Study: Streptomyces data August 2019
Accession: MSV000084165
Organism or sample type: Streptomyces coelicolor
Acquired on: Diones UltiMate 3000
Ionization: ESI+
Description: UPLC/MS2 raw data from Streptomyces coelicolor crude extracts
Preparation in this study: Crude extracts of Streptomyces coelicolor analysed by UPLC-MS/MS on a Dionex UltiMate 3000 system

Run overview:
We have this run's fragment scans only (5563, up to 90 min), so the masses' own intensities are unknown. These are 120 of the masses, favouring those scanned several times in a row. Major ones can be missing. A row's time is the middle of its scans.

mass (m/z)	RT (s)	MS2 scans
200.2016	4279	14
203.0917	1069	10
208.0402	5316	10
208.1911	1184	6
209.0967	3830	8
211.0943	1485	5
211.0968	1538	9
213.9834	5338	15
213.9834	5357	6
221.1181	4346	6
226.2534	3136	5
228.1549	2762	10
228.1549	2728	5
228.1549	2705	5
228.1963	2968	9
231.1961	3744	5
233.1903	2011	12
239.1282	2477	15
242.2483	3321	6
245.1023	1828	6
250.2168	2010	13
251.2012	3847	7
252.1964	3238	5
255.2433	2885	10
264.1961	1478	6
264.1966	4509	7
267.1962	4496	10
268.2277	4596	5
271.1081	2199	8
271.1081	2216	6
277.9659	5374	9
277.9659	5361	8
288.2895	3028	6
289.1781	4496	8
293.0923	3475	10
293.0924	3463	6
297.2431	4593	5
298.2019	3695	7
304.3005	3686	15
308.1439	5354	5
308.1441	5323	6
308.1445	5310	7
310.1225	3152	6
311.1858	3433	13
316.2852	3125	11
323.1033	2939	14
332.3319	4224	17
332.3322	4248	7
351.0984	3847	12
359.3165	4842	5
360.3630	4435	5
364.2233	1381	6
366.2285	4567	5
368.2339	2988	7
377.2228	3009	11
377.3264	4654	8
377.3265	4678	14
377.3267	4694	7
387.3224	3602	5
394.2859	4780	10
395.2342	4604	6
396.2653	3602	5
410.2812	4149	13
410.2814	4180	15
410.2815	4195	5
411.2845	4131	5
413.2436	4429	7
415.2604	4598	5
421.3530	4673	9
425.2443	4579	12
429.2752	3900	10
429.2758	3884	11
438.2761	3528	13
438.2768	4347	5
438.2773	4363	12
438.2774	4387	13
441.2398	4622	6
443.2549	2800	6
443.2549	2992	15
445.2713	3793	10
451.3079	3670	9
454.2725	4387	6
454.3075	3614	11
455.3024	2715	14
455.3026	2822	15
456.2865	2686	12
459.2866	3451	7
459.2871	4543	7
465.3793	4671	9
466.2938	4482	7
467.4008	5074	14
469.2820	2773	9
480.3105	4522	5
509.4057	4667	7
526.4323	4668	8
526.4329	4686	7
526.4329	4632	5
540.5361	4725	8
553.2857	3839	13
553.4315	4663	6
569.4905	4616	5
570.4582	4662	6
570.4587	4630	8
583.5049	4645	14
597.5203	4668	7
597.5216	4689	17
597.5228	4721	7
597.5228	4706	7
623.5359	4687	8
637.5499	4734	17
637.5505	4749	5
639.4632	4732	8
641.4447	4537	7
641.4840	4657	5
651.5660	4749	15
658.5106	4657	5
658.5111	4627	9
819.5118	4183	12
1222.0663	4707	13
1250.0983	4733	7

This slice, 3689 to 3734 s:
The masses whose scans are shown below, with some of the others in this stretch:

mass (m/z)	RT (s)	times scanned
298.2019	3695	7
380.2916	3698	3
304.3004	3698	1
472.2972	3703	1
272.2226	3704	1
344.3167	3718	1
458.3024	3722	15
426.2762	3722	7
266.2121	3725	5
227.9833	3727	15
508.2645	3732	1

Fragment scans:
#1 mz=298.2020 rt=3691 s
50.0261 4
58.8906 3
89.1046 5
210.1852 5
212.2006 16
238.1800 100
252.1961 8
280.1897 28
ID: C16H28NO4+; most likely C16H27NO4 as [M+H]+. No structure assigned. (p = 0.98).
Peak formulas, by exact mass:
252.1961 = C15H26NO2+
238.1800 = C14H24NO2+
212.2006 = C13H26NO+
210.1852 = C13H24NO+

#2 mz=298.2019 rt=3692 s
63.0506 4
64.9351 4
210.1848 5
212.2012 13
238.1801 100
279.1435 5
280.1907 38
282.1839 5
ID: C16H28NO4+; most likely C16H27NO4 as [M+H]+. No structure assigned. (p = 0.97).
Peak formulas, by exact mass:
280.1907 = C16H26NO3+
238.1801 = C14H24NO2+
212.2012 = C13H26NO+
210.1848 = C13H24NO+

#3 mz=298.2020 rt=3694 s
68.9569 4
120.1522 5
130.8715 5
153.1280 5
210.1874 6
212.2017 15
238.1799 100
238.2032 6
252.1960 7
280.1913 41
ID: C16H28NO4+; most likely C16H27NO4 as [M+H]+. No structure assigned. (p = 0.97).
Peak formulas, by exact mass:
280.1913 = C16H26NO3+
252.1960 = C15H26NO2+
238.1799 = C14H24NO2+
212.2017 = C13H26NO+
153.1280 = C10H17O+

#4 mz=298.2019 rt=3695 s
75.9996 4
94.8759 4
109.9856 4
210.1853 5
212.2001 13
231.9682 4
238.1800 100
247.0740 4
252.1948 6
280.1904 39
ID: C16H28NO4+; most likely C16H27NO4 as [M+H]+. No structure assigned. (p = 0.97).
Peak formulas, by exact mass:
280.1904 = C16H26NO3+
238.1800 = C14H24NO2+
210.1853 = C13H24NO+

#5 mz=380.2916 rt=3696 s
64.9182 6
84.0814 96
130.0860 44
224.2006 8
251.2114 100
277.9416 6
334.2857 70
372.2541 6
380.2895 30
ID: C21H38N3O3+; most likely C21H37N3O3 as [M+H]+. No structure assigned. (p = 0.88). Class: Carboxylic acids and derivatives.
Peak formulas, by exact mass:
380.2895 = C21H38N3O3+ (precursor)
334.2857 = C20H36N3O+
251.2114 = C15H27N2O+
224.2006 = C14H26NO+
130.0860 = C6H12NO2+
84.0814 = C5H10N+
Ranked candidates for C21H37N3O3 [M+H]+:
NC(CCCCNC(=O)CCCCCCCCCCn1cccc1)C(=O)O (in silico), p=0.15
CC1(C)NC2CCC(C2)C(=O)C2(NCCCCC(N)C(=O)O)CCCC1C2, p=0.04
His-C15:0, CCCCCCCCCCCCCCC(=O)NC(Cc1ncc[nH]1)C(=O)O, p=0.04
NCCCCC(NC(=O)CCCCCCCCCCn1cccc1)C(=O)O (in silico), p=0.03
something else, p=0.74

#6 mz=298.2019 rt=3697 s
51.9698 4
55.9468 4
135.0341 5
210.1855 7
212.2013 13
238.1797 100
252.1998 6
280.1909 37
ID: C16H28NO4+; most likely C16H27NO4 as [M+H]+. No structure assigned. (p = 0.98).
Peak formulas, by exact mass:
280.1909 = C16H26NO3+
238.1797 = C14H24NO2+
212.2013 = C13H26NO+
210.1855 = C13H24NO+

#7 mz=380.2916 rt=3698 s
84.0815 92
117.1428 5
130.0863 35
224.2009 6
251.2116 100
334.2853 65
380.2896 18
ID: C21H38N3O3+; most likely C21H37N3O3 as [M+H]+. No structure assigned. (p = 0.88).
Peak formulas, by exact mass:
380.2896 = C21H38N3O3+ (precursor)
334.2853 = C20H36N3O+
251.2116 = C15H27N2O+
224.2009 = C14H26NO+
130.0863 = C6H12NO2+
84.0815 = C5H10N+
Ranked candidates for C21H37N3O3 [M+H]+:
NC(CCCCNC(=O)CCCCCCCCCCn1cccc1)C(=O)O (in silico), p=0.15
CC1(C)NC2CCC(C2)C(=O)C2(NCCCCC(N)C(=O)O)CCCC1C2, p=0.04
His-C15:0, CCCCCCCCCCCCCCC(=O)NC(Cc1ncc[nH]1)C(=O)O, p=0.04
NCCCCC(NC(=O)CCCCCCCCCCn1cccc1)C(=O)O (in silico), p=0.03
something else, p=0.74

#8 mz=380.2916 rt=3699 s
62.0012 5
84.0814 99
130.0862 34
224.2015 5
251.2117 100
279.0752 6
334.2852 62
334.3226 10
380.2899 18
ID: C21H38N3O3+; most likely C21H37N3O3 as [M+H]+. No structure assigned. (p = 0.88). Class: Carboxylic acids and derivatives.
Peak formulas, by exact mass:
380.2899 = C21H38N3O3+ (precursor)
334.2852 = C20H36N3O+
251.2117 = C15H27N2O+
224.2015 = C14H26NO+
130.0862 = C6H12NO2+
84.0814 = C5H10N+
Ranked candidates for C21H37N3O3 [M+H]+:
NC(CCCCNC(=O)CCCCCCCCCCn1cccc1)C(=O)O (in silico), p=0.15
CC1(C)NC2CCC(C2)C(=O)C2(NCCCCC(N)C(=O)O)CCCC1C2, p=0.04
His-C15:0, CCCCCCCCCCCCCCC(=O)NC(Cc1ncc[nH]1)C(=O)O, p=0.04
NCCCCC(NC(=O)CCCCCCCCCCn1cccc1)C(=O)O (in silico), p=0.03
something else, p=0.74

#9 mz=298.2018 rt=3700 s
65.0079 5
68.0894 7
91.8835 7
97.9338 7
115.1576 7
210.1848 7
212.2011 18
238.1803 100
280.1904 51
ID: C16H28NO4+; most likely C16H27NO4 as [M+H]+. No structure assigned. (p = 0.96).
Peak formulas, by exact mass:
280.1904 = C16H26NO3+
238.1803 = C14H24NO2+
212.2011 = C13H26NO+
210.1848 = C13H24NO+

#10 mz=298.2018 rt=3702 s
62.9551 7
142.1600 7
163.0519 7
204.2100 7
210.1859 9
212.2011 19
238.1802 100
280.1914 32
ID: C16H28NO4+; most likely C16H27NO4 as [M+H]+. No structure assigned. (p = 0.97).
Peak formulas, by exact mass:
280.1914 = C16H26NO3+
238.1802 = C14H24NO2+
212.2011 = C13H26NO+
210.1859 = C13H24NO+
142.1600 = C9H20N+

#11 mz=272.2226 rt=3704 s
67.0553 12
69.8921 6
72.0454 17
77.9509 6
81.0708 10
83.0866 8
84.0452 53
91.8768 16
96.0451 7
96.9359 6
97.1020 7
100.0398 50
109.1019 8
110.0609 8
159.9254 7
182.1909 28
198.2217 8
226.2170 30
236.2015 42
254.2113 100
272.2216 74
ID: C15H30NO3+; most likely C15H29NO3 as [M+H]+. No structure assigned. (p = 0.78).
Peak formulas, by exact mass:
272.2216 = C15H30NO3+ (precursor)
254.2113 = C15H28NO2+
236.2015 = C15H26NO+
226.2170 = C14H28NO+
198.2217 = C13H28N+
182.1909 = C12H24N+
110.0609 = C6H8NO+
109.1019 = C8H13+
100.0398 = C4H6NO2+
97.1020 = C7H13+
96.0451 = C5H6NO+
84.0452 = C4H6NO+
83.0866 = C6H11+
81.0708 = C6H9+
72.0454 = C3H6NO+
67.0553 = C5H7+

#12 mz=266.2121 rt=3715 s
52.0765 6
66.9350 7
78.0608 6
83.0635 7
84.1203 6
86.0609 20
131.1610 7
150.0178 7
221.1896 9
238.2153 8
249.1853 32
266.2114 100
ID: Ion formula C16H28NO2+; adduct and structure open. (p = 0.91).
Peak formulas, by exact mass:
266.2114 = C16H28NO2+ (precursor)
249.1853 = C16H25O2+
221.1896 = C15H25O+
86.0609 = C4H8NO+

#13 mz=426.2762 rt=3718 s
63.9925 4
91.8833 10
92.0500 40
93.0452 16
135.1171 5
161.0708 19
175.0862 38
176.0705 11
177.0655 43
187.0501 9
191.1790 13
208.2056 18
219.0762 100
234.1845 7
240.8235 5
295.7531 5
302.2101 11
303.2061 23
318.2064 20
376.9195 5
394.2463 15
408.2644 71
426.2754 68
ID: Formula only (level 4): C25H35N3O3, [M+H]+.
Peak formulas, by exact mass:
426.2754 = C25H36N3O3+ (precursor)
408.2644 = C25H34N3O2+
318.2064 = C19H28NO3+
303.2061 = C18H27N2O2+
234.1845 = C15H24NO+
219.0762 = C11H11N2O3+
208.2056 = C14H26N+
191.1790 = C14H23+
187.0501 = C10H7N2O2+
177.0655 = C9H9N2O2+
176.0705 = C10H10NO2+
175.0862 = C10H11N2O+
161.0708 = C9H9N2O+
135.1171 = C10H15+
93.0452 = C5H5N2+
92.0500 = C6H6N+

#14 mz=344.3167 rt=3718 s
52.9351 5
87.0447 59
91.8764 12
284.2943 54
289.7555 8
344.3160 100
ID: C20H42NO3+; most likely C20H41NO3 as [M+H]+. No structure assigned. (p = 0.87).
Peak formulas, by exact mass:
344.3160 = C20H42NO3+ (precursor)
284.2943 = C18H38NO+
87.0447 = C4H7O2+
Ranked candidates for C20H41NO3 [M+H]+:
CCCCCCCCCCCCCCN(CCO)CCOC(C)=O (in silico), p=0.19
something else, p=0.81

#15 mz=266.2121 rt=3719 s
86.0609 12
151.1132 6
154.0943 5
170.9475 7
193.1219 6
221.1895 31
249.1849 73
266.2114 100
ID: Ion formula C16H28NO2+; adduct and structure open. (p = 0.93).
Peak formulas, by exact mass:
266.2114 = C16H28NO2+ (precursor)
249.1849 = C16H25O2+
221.1895 = C15H25O+
193.1219 = C12H17O2+
86.0609 = C4H8NO+

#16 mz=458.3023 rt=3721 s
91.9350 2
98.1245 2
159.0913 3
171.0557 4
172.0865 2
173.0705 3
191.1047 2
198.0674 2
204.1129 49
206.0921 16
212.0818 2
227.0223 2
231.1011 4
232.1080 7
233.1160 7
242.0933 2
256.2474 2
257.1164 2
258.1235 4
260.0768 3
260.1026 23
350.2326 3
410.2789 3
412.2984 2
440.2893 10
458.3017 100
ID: Formula candidates: C26H40N3O4+, score 0.86. If right, neutral C26H39N3O4, [M+H]+. Under C26H40N3O4+: assigned product ions: 440.2893 C26H38N3O3+, 410.2789 C25H36N3O2+, 350.2326 C20H32NO4+, 260.1026 C13H14N3O3+, 258.1235 C14H16N3O2+, 242.0933 C13H12N3O2+, 232.1080 C12H14N3O2+, 206.0921 C10H12N3O2+, 204.1129 C11H14N3O+, 173.0705 C10H9N2O+, 172.0865 C10H10N3+, 171.0557 C10H7N2O+, 159.0913 C10H11N2+.

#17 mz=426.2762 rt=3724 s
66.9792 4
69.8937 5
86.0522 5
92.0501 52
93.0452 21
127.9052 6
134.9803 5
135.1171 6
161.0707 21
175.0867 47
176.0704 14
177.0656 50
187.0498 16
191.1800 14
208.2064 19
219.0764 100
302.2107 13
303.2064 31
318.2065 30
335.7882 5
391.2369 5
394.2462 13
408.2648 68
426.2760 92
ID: Formula C25H35N3O3 ([M+H]+), rings plus double bonds: 10. No structure assigned.
Peak formulas, by exact mass:
426.2760 = C25H36N3O3+ (precursor)
408.2648 = C25H34N3O2+
391.2369 = C25H31N2O2+
318.2065 = C19H28NO3+
303.2064 = C18H27N2O2+
302.2107 = C19H28NO2+
219.0764 = C11H11N2O3+
208.2064 = C14H26N+
191.1800 = C14H23+
187.0498 = C10H7N2O2+
177.0656 = C9H9N2O2+
176.0704 = C10H10NO2+
175.0867 = C10H11N2O+
161.0707 = C9H9N2O+
135.1171 = C10H15+
93.0452 = C5H5N2+
92.0501 = C6H6N+

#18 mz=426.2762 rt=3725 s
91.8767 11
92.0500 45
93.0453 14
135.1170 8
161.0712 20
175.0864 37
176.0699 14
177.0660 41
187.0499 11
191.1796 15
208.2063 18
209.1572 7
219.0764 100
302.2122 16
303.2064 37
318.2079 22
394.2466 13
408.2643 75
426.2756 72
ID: Level 4: C25H35N3O3 | [M+H]+.
Peak formulas, by exact mass:
426.2756 = C25H36N3O3+ (precursor)
408.2643 = C25H34N3O2+
318.2079 = C19H28NO3+
303.2064 = C18H27N2O2+
302.2122 = C19H28NO2+
219.0764 = C11H11N2O3+
208.2063 = C14H26N+
191.1796 = C14H23+
187.0499 = C10H7N2O2+
177.0660 = C9H9N2O2+
175.0864 = C10H11N2O+
161.0712 = C9H9N2O+
135.1170 = C10H15+
93.0453 = C5H5N2+
92.0500 = C6H6N+

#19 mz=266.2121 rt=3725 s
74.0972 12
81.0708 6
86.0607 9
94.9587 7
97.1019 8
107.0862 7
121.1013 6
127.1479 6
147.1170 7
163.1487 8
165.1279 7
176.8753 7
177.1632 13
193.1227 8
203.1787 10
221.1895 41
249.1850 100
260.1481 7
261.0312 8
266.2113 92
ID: Best ion formula, uncertain: C16H28NO2+. (p = 0.89).
Peak formulas, by exact mass:
266.2113 = C16H28NO2+ (precursor)
249.1850 = C16H25O2+
221.1895 = C15H25O+
193.1227 = C12H17O2+
177.1632 = C13H21+
165.1279 = C11H17O+
163.1487 = C12H19+
147.1170 = C11H15+
127.1479 = C9H19+
121.1013 = C9H13+
107.0862 = C8H11+
97.1019 = C7H13+
86.0607 = C4H8NO+
81.0708 = C6H9+
74.0972 = C4H12N+

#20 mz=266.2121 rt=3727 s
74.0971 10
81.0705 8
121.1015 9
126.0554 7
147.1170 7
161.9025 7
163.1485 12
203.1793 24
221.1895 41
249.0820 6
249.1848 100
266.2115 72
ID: C16H28NO2+; most likely C16H27NO2 as [M+H]+. No structure assigned. (p = 0.72).
Peak formulas, by exact mass:
266.2115 = C16H28NO2+ (precursor)
249.1848 = C16H25O2+
221.1895 = C15H25O+
203.1793 = C15H23+
163.1485 = C12H19+
147.1170 = C11H15+
126.0554 = C6H8NO2+
121.1015 = C9H13+
81.0705 = C6H9+
74.0971 = C4H12N+

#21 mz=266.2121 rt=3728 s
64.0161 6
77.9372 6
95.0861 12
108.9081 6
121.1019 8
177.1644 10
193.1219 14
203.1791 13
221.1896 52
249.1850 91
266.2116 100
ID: Best ion formula, uncertain: C16H28NO2+. (p = 0.89).
Peak formulas, by exact mass:
266.2116 = C16H28NO2+ (precursor)
249.1850 = C16H25O2+
221.1896 = C15H25O+
203.1791 = C15H23+
193.1219 = C12H17O2+
177.1644 = C13H21+
121.1019 = C9H13+
95.0861 = C7H11+

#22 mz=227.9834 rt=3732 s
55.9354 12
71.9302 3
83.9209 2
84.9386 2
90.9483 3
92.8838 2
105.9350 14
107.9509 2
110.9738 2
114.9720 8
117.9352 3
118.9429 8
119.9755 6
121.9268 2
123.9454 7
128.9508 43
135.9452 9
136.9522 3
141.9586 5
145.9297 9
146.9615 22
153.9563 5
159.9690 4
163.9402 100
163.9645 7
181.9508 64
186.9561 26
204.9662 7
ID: Reads as inorganic or metal-containing ion. (p = 0.80)

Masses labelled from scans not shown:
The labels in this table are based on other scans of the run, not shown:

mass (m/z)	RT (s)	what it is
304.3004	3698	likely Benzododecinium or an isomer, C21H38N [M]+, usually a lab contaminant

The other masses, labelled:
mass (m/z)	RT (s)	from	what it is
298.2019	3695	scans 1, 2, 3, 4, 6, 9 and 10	probably C16H27NO4 [M+H]+
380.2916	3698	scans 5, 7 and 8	probably C21H37N3O3 [M+H]+
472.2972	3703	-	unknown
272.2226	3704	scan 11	probably C15H29NO3 [M+H]+
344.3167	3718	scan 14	probably C20H41NO3 [M+H]+
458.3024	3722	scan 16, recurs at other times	unknown (perhaps background, or a peak's tail)
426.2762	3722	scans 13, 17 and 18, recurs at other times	probably C25H35N3O3 [M+H]+ (perhaps background, or a peak's tail)
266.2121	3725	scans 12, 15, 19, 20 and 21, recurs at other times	probably C16H27NO2 [M+H]+ (perhaps background, or a peak's tail)
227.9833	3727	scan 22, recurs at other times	probably an inorganic or metal-containing ion (perhaps background, or a peak's tail)
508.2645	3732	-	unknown